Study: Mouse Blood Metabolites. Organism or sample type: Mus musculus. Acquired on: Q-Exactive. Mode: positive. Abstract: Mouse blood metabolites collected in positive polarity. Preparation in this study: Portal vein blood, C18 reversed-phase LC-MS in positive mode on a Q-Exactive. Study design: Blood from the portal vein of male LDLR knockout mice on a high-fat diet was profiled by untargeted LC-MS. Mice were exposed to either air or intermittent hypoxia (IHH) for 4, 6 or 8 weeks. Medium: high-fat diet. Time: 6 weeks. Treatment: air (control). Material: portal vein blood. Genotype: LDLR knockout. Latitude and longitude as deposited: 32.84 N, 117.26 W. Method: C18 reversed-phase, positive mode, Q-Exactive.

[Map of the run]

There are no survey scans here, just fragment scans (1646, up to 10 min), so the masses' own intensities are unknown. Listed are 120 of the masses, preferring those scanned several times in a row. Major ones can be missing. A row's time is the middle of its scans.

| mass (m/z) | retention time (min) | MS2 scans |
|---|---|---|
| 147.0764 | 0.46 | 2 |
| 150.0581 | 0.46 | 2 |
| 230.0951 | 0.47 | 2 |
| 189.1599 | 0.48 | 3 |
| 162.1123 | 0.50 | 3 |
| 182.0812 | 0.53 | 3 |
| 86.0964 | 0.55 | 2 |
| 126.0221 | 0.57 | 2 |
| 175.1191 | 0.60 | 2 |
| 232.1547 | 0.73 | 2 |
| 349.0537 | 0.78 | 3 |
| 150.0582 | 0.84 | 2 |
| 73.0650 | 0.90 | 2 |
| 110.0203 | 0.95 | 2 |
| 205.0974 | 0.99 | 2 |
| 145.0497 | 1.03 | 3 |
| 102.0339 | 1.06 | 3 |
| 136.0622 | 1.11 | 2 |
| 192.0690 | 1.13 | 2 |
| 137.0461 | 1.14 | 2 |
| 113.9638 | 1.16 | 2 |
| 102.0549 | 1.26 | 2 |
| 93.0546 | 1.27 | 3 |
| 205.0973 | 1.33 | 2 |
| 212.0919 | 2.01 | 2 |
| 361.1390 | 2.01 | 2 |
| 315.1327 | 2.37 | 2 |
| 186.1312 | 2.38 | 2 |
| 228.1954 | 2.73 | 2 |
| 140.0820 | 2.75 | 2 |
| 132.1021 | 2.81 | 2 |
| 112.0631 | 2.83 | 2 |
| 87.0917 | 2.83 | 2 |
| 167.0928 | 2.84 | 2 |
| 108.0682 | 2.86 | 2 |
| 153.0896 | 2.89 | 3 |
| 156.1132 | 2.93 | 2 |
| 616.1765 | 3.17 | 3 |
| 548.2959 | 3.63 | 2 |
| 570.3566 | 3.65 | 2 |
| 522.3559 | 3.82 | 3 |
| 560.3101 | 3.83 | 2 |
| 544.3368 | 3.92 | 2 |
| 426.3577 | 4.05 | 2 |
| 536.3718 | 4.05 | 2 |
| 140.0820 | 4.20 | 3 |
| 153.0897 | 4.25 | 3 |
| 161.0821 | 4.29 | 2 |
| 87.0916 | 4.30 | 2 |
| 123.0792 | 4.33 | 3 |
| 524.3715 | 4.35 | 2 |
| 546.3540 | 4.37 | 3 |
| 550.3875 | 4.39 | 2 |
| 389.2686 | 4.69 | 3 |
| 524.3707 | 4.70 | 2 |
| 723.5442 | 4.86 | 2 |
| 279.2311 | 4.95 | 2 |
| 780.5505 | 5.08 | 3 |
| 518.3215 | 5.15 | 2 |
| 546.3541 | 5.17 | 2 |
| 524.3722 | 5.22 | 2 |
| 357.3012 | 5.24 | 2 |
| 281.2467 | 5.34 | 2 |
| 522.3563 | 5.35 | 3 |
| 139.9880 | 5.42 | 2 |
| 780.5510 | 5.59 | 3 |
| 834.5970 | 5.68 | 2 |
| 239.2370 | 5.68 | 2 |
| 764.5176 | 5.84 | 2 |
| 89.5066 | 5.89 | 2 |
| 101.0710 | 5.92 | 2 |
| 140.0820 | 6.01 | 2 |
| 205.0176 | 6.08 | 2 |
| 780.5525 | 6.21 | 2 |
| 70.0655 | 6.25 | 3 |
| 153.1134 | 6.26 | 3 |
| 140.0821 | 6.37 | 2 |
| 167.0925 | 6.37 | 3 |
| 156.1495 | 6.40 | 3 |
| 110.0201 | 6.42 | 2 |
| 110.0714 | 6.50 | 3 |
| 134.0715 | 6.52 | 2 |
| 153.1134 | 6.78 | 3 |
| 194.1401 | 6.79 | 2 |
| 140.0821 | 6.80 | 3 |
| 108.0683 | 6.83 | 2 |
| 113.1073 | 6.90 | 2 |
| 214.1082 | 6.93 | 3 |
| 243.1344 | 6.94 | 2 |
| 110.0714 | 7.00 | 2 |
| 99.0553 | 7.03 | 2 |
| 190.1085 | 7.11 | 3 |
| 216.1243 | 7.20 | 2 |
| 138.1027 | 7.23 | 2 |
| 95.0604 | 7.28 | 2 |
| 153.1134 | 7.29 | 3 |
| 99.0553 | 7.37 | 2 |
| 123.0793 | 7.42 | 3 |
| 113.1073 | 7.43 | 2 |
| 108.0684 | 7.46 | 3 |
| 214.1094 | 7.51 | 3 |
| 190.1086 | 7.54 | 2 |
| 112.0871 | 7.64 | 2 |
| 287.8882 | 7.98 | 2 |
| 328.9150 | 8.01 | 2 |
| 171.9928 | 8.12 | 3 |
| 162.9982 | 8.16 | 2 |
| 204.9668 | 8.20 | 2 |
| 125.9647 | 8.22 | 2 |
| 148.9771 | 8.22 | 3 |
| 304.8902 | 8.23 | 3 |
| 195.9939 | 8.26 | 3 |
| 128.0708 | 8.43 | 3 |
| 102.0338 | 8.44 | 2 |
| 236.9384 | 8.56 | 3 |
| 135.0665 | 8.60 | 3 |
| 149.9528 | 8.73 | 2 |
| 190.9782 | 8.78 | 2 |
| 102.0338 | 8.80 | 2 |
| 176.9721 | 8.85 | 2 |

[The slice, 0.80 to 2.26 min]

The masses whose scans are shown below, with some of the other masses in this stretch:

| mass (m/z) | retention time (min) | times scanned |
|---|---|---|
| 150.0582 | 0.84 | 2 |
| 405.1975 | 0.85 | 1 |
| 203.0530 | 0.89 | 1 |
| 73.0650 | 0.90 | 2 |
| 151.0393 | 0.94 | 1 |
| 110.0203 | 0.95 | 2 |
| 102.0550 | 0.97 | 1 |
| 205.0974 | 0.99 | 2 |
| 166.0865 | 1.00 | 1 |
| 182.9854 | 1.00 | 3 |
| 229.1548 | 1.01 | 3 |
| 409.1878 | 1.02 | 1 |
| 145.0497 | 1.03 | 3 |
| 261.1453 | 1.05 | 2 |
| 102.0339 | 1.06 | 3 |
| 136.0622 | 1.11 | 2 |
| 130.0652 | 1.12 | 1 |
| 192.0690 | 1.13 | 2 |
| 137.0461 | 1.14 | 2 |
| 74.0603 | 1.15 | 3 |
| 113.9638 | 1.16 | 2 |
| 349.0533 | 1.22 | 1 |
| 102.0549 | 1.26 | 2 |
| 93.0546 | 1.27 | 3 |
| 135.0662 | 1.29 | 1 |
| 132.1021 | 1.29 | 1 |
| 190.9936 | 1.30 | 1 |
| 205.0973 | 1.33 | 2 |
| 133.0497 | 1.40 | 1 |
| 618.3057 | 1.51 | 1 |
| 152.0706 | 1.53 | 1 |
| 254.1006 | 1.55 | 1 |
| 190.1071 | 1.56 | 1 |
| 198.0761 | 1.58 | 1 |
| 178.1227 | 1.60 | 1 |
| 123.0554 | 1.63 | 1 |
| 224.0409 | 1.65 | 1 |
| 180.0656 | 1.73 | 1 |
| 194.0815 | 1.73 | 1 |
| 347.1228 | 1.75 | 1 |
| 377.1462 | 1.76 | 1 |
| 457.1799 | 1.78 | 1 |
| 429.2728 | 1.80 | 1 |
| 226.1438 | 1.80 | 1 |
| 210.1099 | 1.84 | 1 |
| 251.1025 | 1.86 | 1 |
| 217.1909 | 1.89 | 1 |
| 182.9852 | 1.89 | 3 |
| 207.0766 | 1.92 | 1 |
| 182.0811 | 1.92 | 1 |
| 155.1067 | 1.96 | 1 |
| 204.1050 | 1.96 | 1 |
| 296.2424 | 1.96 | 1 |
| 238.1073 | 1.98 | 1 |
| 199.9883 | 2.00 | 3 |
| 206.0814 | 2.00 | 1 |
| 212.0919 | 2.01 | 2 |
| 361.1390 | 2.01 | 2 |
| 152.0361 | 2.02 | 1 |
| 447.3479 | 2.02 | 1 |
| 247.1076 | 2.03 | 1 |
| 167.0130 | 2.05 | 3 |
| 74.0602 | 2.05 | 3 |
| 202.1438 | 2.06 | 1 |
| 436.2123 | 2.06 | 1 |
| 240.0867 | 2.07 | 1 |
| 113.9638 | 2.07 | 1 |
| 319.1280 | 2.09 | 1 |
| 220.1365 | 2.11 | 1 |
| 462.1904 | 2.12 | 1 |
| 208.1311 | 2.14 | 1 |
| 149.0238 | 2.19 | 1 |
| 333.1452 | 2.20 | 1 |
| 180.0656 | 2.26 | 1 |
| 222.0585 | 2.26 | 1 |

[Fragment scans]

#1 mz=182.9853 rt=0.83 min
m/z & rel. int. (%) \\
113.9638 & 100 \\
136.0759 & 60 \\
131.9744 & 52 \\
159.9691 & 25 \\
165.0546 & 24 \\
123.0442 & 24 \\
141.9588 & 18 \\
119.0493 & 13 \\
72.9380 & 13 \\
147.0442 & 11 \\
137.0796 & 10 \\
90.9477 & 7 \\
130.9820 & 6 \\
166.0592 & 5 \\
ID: Likely iron adduct ion: FeC5H7N2O2+.

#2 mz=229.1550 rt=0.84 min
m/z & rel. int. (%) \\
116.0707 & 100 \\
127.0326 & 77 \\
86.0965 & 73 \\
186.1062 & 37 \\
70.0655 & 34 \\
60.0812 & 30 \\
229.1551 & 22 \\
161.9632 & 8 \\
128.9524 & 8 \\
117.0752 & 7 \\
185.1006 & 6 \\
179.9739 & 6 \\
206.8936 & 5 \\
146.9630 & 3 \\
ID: Tentatively H-Ile-Pro-OH, CCC(C)C(N)C(=O)N1CCCC1C(=O)O or a related isomer (C11H20N2O3, [M+H]+). Likely class: Carboxylic acids and derivatives.
Peaks:
  m/z 60.0812 C3H10N+ (loss of C8H11NO3)
  m/z 70.0655 C4H8N+ (loss of C7H13NO3)
  m/z 86.0965 C5H12N+ (loss of C6H9NO3)
  m/z 116.0707 C5H10NO2+ (loss of C6H11NO)
  m/z 229.1551 C11H21N2O3+ (precursor)
Structure candidates for C11H20N2O3 [M+H]+, most likely first:
  H-Ile-Pro-OH, CCC(C)C(N)C(=O)N1CCCC1C(=O)O 0.15
  Leucylproline, CC(C)CC(N)C(=O)N1CCCC1C(=O)O 0.09
  something else 0.76

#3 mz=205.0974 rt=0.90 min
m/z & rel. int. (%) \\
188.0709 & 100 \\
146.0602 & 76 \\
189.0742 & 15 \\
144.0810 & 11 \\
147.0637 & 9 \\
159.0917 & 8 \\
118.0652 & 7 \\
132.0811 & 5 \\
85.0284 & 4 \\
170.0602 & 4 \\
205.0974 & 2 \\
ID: Tryptophan, C11H12N2O2, [M+H]+, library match (level 2). SMILES NC(Cc1c[nH]c2ccccc12)C(=O)O Could also be O=C(O)CNCc1c[nH]c2ccccc12. Class: Organoheterocyclic compounds > Indoles and derivatives.
Peaks:
  m/z 118.0652 C8H8N+ (loss of C3H5NO2)
  m/z 132.0811 C9H10N+ (loss of C2H3NO2)
  m/z 144.0810 C10H10N+ (loss of CH3NO2)
  m/z 146.0602 C9H8NO+ (loss of C2H5NO)
  m/z 159.0917 C10H11N2+ (loss of CH2O2)
  m/z 170.0602 C11H8NO+ (loss of H2O + NH3)
  m/z 188.0709 C11H10NO2+ (loss of NH3)
  m/z 205.0974 C11H13N2O2+ (precursor)

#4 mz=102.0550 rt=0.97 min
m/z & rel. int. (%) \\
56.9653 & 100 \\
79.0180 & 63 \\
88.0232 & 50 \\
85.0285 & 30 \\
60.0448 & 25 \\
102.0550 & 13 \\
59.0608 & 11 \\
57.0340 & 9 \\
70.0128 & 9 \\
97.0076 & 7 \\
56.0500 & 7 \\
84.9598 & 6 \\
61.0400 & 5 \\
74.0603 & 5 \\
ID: Tentative composition C4H8NO2+. Much of the strong signal is not assigned to this ion.

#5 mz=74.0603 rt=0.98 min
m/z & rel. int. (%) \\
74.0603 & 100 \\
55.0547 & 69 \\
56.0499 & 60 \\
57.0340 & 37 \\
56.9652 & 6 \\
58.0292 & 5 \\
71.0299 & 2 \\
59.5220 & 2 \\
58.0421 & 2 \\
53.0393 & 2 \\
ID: Ion C3H8NO+, likely [M+H]+ of C3H7NO; structure open.
Peaks:
  m/z 56.0499 C3H6N+ (loss of H2O)
  m/z 57.0340 C3H5O+ (loss of NH3)
  m/z 58.0292 C2H4NO+ (loss of CH4)
  m/z 74.0603 C3H8NO+ (precursor)
Structure candidates for C3H7NO [M+H]+, most likely first:
  Aminoacetone, CC(=O)CN 0.38
  Propanamide, CCC(N)=O 0.04
  3-Aminopropanal, NCCC=O 0.03
  something else 0.55

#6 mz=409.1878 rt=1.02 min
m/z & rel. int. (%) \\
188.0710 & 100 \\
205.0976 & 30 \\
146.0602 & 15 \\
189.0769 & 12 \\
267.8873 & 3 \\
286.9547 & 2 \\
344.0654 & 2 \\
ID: Comes out with scan 3, and together they fit one molecule, C11H12N2O2, as [M+H]+ there and [2M+H]+ here. That would make the ion C22H25N4O4+.
Peaks:
  m/z 146.0602 C9H8NO+
  m/z 188.0710 C11H10NO2+
  m/z 205.0976 C11H13N2O2+

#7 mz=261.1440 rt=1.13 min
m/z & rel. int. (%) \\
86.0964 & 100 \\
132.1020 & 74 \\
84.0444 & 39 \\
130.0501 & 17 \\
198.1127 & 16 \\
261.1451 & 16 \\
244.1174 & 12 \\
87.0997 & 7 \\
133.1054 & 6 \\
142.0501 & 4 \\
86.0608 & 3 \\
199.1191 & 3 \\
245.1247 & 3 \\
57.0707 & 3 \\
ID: gamma-Glutamylleucine, C11H20N2O5, [M+H]+, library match (level 2). SMILES CC(C)CC(N=C(O)CCC(N)C(=O)O)C(=O)O Regioisomers cannot be ruled out by MS2.
Peaks:
  m/z 84.0444 C4H6NO+ (loss of C7H15NO4)
  m/z 86.0608 C4H8NO+ (loss of C7H13NO4)
  m/z 86.0964 C5H12N+ (loss of C6H9NO5)
  m/z 130.0501 C5H8NO3+ (loss of C6H13NO2)
  m/z 132.1020 C6H14NO2+ (loss of C5H7NO3)
  m/z 142.0501 C6H8NO3+ (loss of C5H13NO2)
  m/z 198.1127 C10H16NO3+ (loss of CH5NO2)
  m/z 244.1174 C11H18NO5+ (loss of NH3)
  m/z 261.1451 C11H21N2O5+ (precursor)

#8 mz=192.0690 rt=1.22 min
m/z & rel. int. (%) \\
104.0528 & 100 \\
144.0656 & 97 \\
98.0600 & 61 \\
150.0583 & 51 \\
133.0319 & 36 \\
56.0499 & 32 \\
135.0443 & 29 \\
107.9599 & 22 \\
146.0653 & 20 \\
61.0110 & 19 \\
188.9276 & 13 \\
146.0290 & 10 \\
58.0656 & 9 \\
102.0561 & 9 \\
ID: N-acetyl-dl-methionine, C7H13NO3S, [M+H]+, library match (level 2). SMILES CSCCC(NC(C)=O)C(=O)O Ambiguous: CCCC(=O)NC(CS)C(=O)O fits too.
Peaks:
  m/z 56.0499 C3H6N+ (loss of C4H8O3S)
  m/z 58.0656 C3H8N+ (loss of C4H6O3S)
  m/z 61.0110 C2H5S+ (loss of C5H9NO3)
  m/z 98.0600 C5H8NO+ (loss of C2H6O2S)
  m/z 102.0561 C4H8NO2+ (loss of C3H6OS)
  m/z 104.0528 C4H10NS+ (loss of C3H4O3)
  m/z 133.0319 C5H9O2S+ (loss of C2H5NO)
  m/z 144.0656 C6H10NO3+ (loss of CH4S)
  m/z 150.0583 C5H12NO2S+ (loss of C2H2O)

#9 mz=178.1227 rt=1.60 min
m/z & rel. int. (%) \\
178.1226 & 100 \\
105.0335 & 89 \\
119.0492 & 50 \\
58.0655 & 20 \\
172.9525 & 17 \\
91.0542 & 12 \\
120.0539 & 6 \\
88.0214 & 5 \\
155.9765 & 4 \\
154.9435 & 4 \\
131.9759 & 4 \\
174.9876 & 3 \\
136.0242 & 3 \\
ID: Composition C11H16NO+; not identified further.
Peaks:
  m/z 58.0655 C3H8N+ (loss of C8H8O)
  m/z 91.0542 C7H7+ (loss of C4H9NO)
  m/z 105.0335 C7H5O+ (loss of C4H11N)
  m/z 119.0492 C8H7O+ (loss of C3H9N)
  m/z 178.1226 C11H16NO+ (precursor)

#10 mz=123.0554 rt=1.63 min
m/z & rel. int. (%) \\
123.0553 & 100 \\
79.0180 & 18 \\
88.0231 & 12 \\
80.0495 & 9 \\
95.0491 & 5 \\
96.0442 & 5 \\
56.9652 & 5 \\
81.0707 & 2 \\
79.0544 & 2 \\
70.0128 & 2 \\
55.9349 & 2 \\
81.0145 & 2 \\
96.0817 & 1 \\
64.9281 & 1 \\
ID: Ion C6H7N2O+, likely [M+H]+ of C6H6N2O; structure open.
Peaks:
  m/z 79.0180 C5H3O+ (loss of CH4N2)
  m/z 80.0495 C5H6N+ (loss of HNCO)
  m/z 96.0442 C5H6NO+ (loss of HCN)
  m/z 123.0553 C6H7N2O+ (precursor)
Structure candidates for C6H6N2O [M+H]+, most likely first:
  Nicotinamide, NC(=O)c1cccnc1 0.35
  something else 0.65

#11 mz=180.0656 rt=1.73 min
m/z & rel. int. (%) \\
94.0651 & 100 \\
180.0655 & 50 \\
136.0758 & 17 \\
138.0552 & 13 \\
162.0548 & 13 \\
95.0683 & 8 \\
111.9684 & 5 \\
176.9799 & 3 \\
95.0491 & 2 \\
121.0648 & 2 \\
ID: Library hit: 4-Acetamidobenzoic acid; C9H9NO3; [M+H]+; CC(=O)Nc1ccc(C(=O)O)cc1. Isomers are not excluded. (Benzenoids / Benzene and substituted derivatives).
Peaks:
  m/z 94.0651 C6H8N+ (loss of C3H2O3)
  m/z 136.0758 C8H10NO+ (loss of CO2)
  m/z 138.0552 C7H8NO2+ (loss of C2H2O)
  m/z 162.0548 C9H8NO2+ (loss of H2O)
  m/z 180.0655 C9H10NO3+ (precursor)

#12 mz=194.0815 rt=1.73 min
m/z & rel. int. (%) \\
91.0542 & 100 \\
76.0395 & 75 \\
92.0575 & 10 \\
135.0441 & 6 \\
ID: Putatively Phenylacetylglycine (C10H11NO3, [M+H]+): O=C(O)CN=C(O)Cc1ccccc1 A positional isomer or stereoisomer could give the same spectrum.
Peaks:
  m/z 76.0395 C2H6NO2+ (loss of C8H6O)
  m/z 91.0542 C7H7+ benzyl/tropylium

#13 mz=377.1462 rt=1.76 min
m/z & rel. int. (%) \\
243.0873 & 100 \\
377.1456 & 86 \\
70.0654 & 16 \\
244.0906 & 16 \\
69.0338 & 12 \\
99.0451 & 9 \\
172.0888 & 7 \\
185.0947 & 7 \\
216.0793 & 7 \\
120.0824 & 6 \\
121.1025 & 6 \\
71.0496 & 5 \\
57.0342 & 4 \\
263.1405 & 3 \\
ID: C17H20N4O6, [M+H]+: Riboflavin or an isomer (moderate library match). Cc1cc2nc3c(=O)[nH]c(=O)nc-3n(CC(O)C(O)C(O)CO)c2cc1C.
Peaks:
  m/z 57.0342 C3H5O+
  m/z 69.0338 C4H5O+
  m/z 71.0496 C4H7O+
  m/z 99.0451 C5H7O2+
  m/z 216.0793 C16H10N+
  m/z 377.1456 C17H21N4O6+ (precursor)

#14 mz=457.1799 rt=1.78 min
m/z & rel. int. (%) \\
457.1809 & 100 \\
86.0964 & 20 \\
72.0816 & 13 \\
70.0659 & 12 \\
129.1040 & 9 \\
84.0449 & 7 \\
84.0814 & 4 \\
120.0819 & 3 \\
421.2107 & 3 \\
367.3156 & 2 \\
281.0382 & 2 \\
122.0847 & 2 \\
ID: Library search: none. Formula: undetermined. Low-mass fragments fit 120.0819 C8H10N+, 86.0964 C5H12N+, 84.0814 C5H10N+, 84.0449 C4H6NO+, 72.0816 C4H10N+, 70.0659 C4H8N+.

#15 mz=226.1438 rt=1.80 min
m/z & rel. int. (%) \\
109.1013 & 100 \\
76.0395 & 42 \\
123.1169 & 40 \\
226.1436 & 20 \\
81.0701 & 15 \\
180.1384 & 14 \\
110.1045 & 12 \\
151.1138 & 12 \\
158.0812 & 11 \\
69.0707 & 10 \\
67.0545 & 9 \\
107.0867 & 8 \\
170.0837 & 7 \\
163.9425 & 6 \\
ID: Composition C12H20NO3+; not identified further. Likely class: Carboxylic acids and derivatives.
Peaks:
  m/z 67.0545 C5H7+ (loss of C7H13NO3)
  m/z 69.0707 C5H9+ (loss of C7H11NO3)
  m/z 76.0395 C2H6NO2+ (loss of C10H14O)
  m/z 81.0701 C6H9+ (loss of C6H11NO3)
  m/z 107.0867 C8H11+ (loss of C4H9NO3)
  m/z 109.1013 C8H13+ (loss of C4H7NO3)
  m/z 123.1169 C9H15+ (loss of C3H5NO3)
  m/z 158.0812 C7H12NO3+ (loss of C5H8)
  m/z 180.1384 C11H18NO+ (loss of CH2O2)
  m/z 226.1436 C12H20NO3+ (precursor)

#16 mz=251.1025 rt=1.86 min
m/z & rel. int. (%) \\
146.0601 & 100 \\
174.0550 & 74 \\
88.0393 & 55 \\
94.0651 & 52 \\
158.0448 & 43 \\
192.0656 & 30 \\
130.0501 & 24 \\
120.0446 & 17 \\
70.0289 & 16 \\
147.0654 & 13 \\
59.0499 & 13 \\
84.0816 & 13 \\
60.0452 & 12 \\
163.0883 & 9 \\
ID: C12H14N2O4, [M+H]+, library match (level 2). SMILES CC(=O)NC(CC(=O)c1ccccc1N)C(=O)O No standard was run, so an isomer is possible.
Peaks:
  m/z 60.0452 C2H6NO+ (loss of C10H9NO3)
  m/z 70.0289 C3H4NO+ (loss of C9H11NO3)
  m/z 88.0393 C3H6NO2+ (loss of C9H9NO2)
  m/z 94.0651 C6H8N+ (piece *c1ccccc1N)
  m/z 120.0446 C7H6NO+ (piece *C(=O)c1ccccc1N)
  m/z 130.0501 C5H8NO3+ (piece *CC(NC(C)=O)C(=O)O)
  m/z 146.0601 C9H8NO+ (loss of C3H7NO3)
  m/z 158.0448 C6H8NO4+ (piece *C(=O)CC(NC(C)=O)C(=O)O)
  m/z 174.0550 C10H8NO2+ (loss of C2H7NO2)
  m/z 192.0656 C10H10NO3+ (piece *C(CC(=O)c1ccccc1N)C(=O)O)

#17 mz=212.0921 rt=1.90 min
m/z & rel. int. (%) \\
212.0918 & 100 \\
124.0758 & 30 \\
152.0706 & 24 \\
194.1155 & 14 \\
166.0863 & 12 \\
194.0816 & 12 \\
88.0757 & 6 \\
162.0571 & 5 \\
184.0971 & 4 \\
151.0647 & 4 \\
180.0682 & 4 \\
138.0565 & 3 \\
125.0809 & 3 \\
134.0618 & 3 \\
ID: Ion C10H14NO4+, likely [M+H]+ of C10H13NO4; structure open.
Peaks:
  m/z 88.0757 C4H10NO+ (loss of C6H4O3)
  m/z 124.0758 C7H10NO+ (loss of C3H4O3)
  m/z 152.0706 C8H10NO2+ (loss of C2H4O2)
  m/z 166.0863 C9H12NO2+ (loss of CH2O2)
  m/z 184.0971 C9H14NO3+ (loss of CO)
  m/z 194.0816 C10H12NO3+ (loss of H2O)
  m/z 212.0918 C10H14NO4+ (precursor)

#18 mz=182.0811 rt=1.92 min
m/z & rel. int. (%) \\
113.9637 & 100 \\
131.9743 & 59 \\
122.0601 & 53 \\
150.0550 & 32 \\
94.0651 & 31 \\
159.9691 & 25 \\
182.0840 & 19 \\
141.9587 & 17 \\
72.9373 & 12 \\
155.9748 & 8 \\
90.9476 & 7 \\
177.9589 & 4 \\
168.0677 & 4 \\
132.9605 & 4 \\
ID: Ion C9H12NO3+, likely [M+H]+ of C9H11NO3; structure open. Much of the strong signal is not assigned to this ion.

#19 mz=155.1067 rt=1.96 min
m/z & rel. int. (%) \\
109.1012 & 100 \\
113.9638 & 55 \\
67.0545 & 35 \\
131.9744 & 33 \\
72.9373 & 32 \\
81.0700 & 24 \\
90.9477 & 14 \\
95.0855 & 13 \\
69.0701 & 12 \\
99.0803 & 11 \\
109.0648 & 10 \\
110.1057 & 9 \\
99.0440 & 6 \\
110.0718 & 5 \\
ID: Ion C9H15O2+, likely [M+H]+ of C9H14O2; structure open.
Peaks:
  m/z 67.0545 C5H7+ (loss of C4H8O2)
  m/z 69.0701 C5H9+ (loss of C4H6O2)
  m/z 81.0700 C6H9+ (loss of C3H6O2)
  m/z 95.0855 C7H11+ (loss of C2H4O2)
  m/z 99.0440 C5H7O2+ (loss of C4H8)
  m/z 99.0803 C6H11O+ (loss of C3H4O)
  m/z 109.0648 C7H9O+ (loss of C2H6O)
  m/z 109.1012 C8H13+ (loss of CH2O2)

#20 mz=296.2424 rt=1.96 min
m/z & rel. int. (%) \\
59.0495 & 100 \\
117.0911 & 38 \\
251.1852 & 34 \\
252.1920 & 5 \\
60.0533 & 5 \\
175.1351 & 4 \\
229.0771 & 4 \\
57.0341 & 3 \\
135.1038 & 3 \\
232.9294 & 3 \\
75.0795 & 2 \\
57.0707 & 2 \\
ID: Ion C14H34NO5+, likely [M+NH4]+ of C14H30O5; structure open.
Peaks:
  m/z 59.0495 C3H7O+
  m/z 117.0911 C6H13O2+
  m/z 251.1852 C12H27O5+ (loss of C2H7N)
Structure candidates for C14H30O5 [M+NH4]+, most likely first:
  CCOCC(C)OCC(C)OCC(C)OCC(C)O 0.27
  2-[2-[2-(2-ethoxypropoxy)propoxy]propoxy]propan-1-ol, CCOC(C)COC(C)COC(C)COC(C)CO 0.08
  CCOCCCOCCCOCCCOCCCO (in silico) 0.03
  something else 0.62

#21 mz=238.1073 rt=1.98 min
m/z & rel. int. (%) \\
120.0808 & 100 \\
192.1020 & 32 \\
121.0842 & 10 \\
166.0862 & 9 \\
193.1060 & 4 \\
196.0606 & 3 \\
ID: [M+H]+ of C12H15NO4; best candidate, uncertain: N-lactoyl-phenylalanine, CC(O)C(=O)NC(Cc1ccccc1)C(=O)O.
Peaks:
  m/z 120.0808 C8H10N+ (loss of C4H6O4)
  m/z 166.0862 C9H12NO2+ (loss of C3H4O2)
  m/z 192.1020 C11H14NO2+ (loss of CH2O2)
Structure candidates for C12H15NO4 [M+H]+, most likely first:
  N-lactoyl-phenylalanine, CC(O)C(=O)NC(Cc1ccccc1)C(=O)O 0.59
  3-hydroxypropionyl phenylalanine, O=C(CCO)NC(Cc1ccccc1)C(=O)O 0.07
  something else 0.34

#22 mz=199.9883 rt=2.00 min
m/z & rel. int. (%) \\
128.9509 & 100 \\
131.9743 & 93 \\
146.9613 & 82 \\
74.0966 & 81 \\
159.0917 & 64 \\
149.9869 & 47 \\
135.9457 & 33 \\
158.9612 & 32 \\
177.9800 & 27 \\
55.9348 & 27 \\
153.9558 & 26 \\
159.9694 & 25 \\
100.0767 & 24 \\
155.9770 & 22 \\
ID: Reads as inorganic or metal-containing ion.

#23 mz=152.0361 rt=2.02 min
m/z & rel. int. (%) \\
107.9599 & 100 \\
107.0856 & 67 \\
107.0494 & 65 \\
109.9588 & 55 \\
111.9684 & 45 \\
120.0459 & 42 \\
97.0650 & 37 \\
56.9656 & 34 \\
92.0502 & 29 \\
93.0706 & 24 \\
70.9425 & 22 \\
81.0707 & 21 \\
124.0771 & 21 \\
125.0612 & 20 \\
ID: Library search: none. Formula: undetermined. Low-mass fragments fit 92.0502 C6H6N+.

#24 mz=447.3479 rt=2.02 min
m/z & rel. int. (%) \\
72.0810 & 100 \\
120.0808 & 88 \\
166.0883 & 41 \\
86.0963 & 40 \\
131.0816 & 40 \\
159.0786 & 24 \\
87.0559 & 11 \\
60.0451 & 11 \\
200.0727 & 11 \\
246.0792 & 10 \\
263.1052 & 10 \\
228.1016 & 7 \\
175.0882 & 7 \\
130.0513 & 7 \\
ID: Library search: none. Formula: undetermined. Low-mass fragments fit 120.0808 C8H10N+, 87.0559 C3H7N2O+, 86.0963 C5H12N+, 72.0810 C4H10N+, 60.0451 C2H6NO+.

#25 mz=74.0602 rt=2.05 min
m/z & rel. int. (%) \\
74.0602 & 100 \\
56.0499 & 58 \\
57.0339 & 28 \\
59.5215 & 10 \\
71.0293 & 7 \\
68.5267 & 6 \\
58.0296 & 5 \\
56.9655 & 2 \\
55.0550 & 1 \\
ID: Ion C3H8NO+, likely [M+H]+ of C3H7NO; structure open.
Peaks:
  m/z 56.0499 C3H6N+ (loss of H2O)
  m/z 57.0339 C3H5O+ (loss of NH3)
  m/z 58.0296 C2H4NO+ (loss of CH4)
  m/z 74.0602 C3H8NO+ (precursor)
Structure candidates for C3H7NO [M+H]+, most likely first:
  Aminoacetone, CC(=O)CN 0.39
  Propanamide, CCC(N)=O 0.04
  3-Aminopropanal, NCCC=O 0.03
  something else 0.54

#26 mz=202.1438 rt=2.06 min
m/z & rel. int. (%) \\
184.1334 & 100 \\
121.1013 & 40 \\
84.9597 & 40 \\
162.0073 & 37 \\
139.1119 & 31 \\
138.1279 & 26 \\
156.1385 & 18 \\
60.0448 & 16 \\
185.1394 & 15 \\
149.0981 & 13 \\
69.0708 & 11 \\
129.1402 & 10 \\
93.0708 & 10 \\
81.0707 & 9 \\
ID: Ion C10H20NO3+, likely [M+H]+ of C10H19NO3; structure open.
Peaks:
  m/z 60.0448 C2H6NO+ (loss of C8H14O2)
  m/z 69.0708 C5H9+ (loss of C5H11NO3)
  m/z 81.0707 C6H9+ (loss of C4H11NO3)
  m/z 93.0708 C7H9+
  m/z 121.1013 C9H13+
  m/z 138.1279 C9H16N+ (loss of CH2O2 + H2O)
  m/z 139.1119 C9H15O+ (loss of CH5NO2)
  m/z 156.1385 C9H18NO+ (loss of CH2O2)
  m/z 184.1334 C10H18NO2+ (loss of H2O)

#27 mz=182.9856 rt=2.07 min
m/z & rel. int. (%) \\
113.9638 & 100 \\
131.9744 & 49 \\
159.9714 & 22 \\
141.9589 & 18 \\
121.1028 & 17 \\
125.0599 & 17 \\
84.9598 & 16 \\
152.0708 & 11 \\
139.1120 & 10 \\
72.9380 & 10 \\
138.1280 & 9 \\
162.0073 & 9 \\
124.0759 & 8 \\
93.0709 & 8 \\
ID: Reads as inorganic or metal-containing ion.

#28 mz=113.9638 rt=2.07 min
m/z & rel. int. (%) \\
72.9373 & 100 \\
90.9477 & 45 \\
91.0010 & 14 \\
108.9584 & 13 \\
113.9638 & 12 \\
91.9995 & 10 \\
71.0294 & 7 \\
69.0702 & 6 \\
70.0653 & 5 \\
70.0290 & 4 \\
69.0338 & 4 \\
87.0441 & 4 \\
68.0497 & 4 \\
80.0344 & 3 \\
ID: Likely iron adduct ion: FeC2H4NO+.

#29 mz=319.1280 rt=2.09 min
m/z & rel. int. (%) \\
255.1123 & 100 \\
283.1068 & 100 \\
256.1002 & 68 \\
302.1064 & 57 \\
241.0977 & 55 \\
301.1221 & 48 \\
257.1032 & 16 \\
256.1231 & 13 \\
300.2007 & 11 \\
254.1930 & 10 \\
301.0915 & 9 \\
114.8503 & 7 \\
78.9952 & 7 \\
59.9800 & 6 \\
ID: Ion C16H19N2O5+, likely [M+H]+ of C16H18N2O5; structure open. This scan alone may not settle the call.
Peaks:
  m/z 241.0977 C14H13N2O2+ (loss of C2H6O3)
  m/z 255.1123 C15H15N2O2+ (loss of CH2O2 + H2O)
  m/z 283.1068 C16H15N2O3+ (loss of 2 H2O)
Structure candidates for C16H18N2O5 [M+H]+, most likely first:
  C=CC1=C(C)C(=O)NC1(O)C=C1NC(=O)C(CCC(=O)O)=C1C 0.17
  C=CC1=C(C)C(=O)NC1=CC1(O)NC(=O)C(CCC(=O)O)=C1C 0.07
  C=CC1=C(C)C(O)(C=C2NC(=O)C(CCC(=O)O)=C2C)NC1=O 0.05
  something else 0.71

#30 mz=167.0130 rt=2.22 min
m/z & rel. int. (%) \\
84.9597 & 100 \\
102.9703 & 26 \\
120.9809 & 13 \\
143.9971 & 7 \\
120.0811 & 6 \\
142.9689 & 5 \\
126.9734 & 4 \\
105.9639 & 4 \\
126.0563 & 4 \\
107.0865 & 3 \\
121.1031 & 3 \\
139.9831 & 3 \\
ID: Reads as inorganic or metal-containing ion.

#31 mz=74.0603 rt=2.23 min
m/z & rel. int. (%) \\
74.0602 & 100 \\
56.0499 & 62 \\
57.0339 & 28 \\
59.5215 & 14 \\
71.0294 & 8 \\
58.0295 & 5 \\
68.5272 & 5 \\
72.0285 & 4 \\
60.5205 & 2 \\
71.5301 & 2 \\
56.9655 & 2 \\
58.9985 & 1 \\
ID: Ion C3H8NO+, likely [M+H]+ of C3H7NO; structure open.
Peaks:
  m/z 56.0499 C3H6N+ (loss of H2O)
  m/z 57.0339 C3H5O+ (loss of NH3)
  m/z 58.0295 C2H4NO+ (loss of CH4)
  m/z 74.0602 C3H8NO+ (precursor)
Structure candidates for C3H7NO [M+H]+, most likely first:
  Aminoacetone, CC(=O)CN 0.39
  Propanamide, CCC(N)=O 0.04
  3-Aminopropanal, NCCC=O 0.03
  something else 0.54

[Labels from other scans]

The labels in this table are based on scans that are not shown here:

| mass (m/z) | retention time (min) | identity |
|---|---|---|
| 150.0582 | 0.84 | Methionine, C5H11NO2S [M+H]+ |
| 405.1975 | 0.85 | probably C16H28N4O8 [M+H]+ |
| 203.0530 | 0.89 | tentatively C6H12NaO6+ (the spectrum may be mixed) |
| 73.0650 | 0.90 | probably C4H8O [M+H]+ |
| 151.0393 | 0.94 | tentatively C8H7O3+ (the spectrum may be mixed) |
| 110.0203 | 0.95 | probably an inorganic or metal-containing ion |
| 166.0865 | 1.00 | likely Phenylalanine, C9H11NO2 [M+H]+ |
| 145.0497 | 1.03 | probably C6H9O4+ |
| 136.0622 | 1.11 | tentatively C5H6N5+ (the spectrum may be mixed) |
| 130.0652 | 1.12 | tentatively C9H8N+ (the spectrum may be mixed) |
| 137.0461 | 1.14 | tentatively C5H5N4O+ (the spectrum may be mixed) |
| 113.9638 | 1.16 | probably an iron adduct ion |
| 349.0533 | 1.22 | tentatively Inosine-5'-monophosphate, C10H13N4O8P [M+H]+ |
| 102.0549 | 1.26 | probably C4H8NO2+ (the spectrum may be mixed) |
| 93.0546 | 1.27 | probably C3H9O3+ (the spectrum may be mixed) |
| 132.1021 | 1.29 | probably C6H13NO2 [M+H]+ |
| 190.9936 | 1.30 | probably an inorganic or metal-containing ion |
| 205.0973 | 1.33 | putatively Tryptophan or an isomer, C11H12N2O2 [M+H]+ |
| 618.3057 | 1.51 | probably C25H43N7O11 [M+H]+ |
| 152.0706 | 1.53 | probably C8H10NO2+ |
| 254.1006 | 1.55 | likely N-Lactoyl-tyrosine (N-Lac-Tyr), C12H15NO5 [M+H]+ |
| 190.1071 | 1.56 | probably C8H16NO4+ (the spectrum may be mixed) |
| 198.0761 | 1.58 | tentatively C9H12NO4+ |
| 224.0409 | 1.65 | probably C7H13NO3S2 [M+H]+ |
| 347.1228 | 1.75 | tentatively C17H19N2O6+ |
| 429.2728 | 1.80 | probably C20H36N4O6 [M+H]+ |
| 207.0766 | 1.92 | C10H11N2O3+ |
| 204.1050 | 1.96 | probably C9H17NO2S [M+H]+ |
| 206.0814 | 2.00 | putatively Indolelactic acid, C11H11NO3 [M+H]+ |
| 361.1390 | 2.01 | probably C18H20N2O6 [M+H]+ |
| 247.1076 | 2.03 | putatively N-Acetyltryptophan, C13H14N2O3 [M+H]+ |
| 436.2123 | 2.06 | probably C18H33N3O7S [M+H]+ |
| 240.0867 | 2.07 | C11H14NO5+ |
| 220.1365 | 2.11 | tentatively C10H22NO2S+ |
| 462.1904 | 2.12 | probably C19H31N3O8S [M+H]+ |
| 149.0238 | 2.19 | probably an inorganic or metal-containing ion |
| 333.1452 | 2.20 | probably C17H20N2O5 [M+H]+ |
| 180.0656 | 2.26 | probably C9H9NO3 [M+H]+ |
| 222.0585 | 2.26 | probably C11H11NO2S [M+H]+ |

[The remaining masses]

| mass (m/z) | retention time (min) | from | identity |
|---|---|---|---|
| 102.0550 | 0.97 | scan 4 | tentatively C4H8NO2+ (the spectrum may be mixed) |
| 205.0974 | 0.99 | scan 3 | putatively Tryptophan or an isomer, C11H12N2O2 [M+H]+ |
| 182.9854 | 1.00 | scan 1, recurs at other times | probably an iron adduct ion (perhaps background, or a peak's tail) |
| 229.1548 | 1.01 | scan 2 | tentatively H-Ile-Pro-OH or an isomer, C11H20N2O3 [M+H]+ |
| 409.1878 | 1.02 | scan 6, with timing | probably [2M+H]+ of the molecule that gives 205.0974 (putatively Tryptophan or an isomer) |
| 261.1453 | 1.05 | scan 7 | putatively gamma-Glutamylleucine or an isomer, C11H20N2O5 [M+H]+ |
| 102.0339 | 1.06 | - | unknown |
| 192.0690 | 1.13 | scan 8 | putatively N-acetyl-dl-methionine or an isomer, C7H13NO3S [M+H]+ |
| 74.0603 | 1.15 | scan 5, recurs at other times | probably C3H7NO [M+H]+ (perhaps background, or a peak's tail) |
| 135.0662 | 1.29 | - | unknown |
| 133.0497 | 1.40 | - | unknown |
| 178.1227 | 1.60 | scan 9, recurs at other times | C11H16NO+ (perhaps background, or a peak's tail) |
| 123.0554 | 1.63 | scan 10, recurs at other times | probably C6H6N2O [M+H]+ (perhaps background, or a peak's tail) |
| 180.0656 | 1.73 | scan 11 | putatively 4-Acetamidobenzoic acid, C9H9NO3 [M+H]+ |
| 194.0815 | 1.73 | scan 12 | putatively Phenylacetylglycine, C10H11NO3 [M+H]+ |
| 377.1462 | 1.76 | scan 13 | tentatively Riboflavin or an isomer, C17H20N4O6 [M+H]+ |
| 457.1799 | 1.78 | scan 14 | unknown |
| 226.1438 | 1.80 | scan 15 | C12H20NO3+ |
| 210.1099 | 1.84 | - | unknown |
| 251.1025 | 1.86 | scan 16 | putatively CC(=O)NC(CC(=O)c1ccccc1N)C(=O)O, C12H14N2O4 [M+H]+ |
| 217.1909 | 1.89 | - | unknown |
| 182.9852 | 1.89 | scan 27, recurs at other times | probably an inorganic or metal-containing ion (perhaps background, or a peak's tail) |
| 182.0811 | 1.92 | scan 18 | probably C9H11NO3 [M+H]+ (the spectrum may be mixed) |
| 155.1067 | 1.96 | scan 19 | probably C9H14O2 [M+H]+ |
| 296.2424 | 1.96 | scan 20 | probably C14H30O5 [M+NH4]+ |
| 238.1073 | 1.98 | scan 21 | tentatively N-lactoyl-phenylalanine, C12H15NO4 [M+H]+ |
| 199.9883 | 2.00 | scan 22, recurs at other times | probably an inorganic or metal-containing ion (perhaps background, or a peak's tail) |
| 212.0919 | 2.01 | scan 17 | probably C10H13NO4 [M+H]+ |
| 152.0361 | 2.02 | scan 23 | unknown |
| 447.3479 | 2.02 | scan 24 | unknown |
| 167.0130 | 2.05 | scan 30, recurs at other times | probably an inorganic or metal-containing ion (perhaps background, or a peak's tail) |
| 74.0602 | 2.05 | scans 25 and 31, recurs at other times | probably C3H7NO [M+H]+ (perhaps background, or a peak's tail) |
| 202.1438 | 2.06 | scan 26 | probably C10H19NO3 [M+H]+ |
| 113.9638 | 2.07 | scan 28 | probably an iron adduct ion |
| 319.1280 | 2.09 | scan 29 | probably C16H18N2O5 [M+H]+ |
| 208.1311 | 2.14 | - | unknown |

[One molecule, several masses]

- At 0.99 min, 2 masses probably come from one molecule, putatively Tryptophan or an isomer (C11H12N2O2): 205.0974 [M+H]+ and 409.1878 [2M+H]+.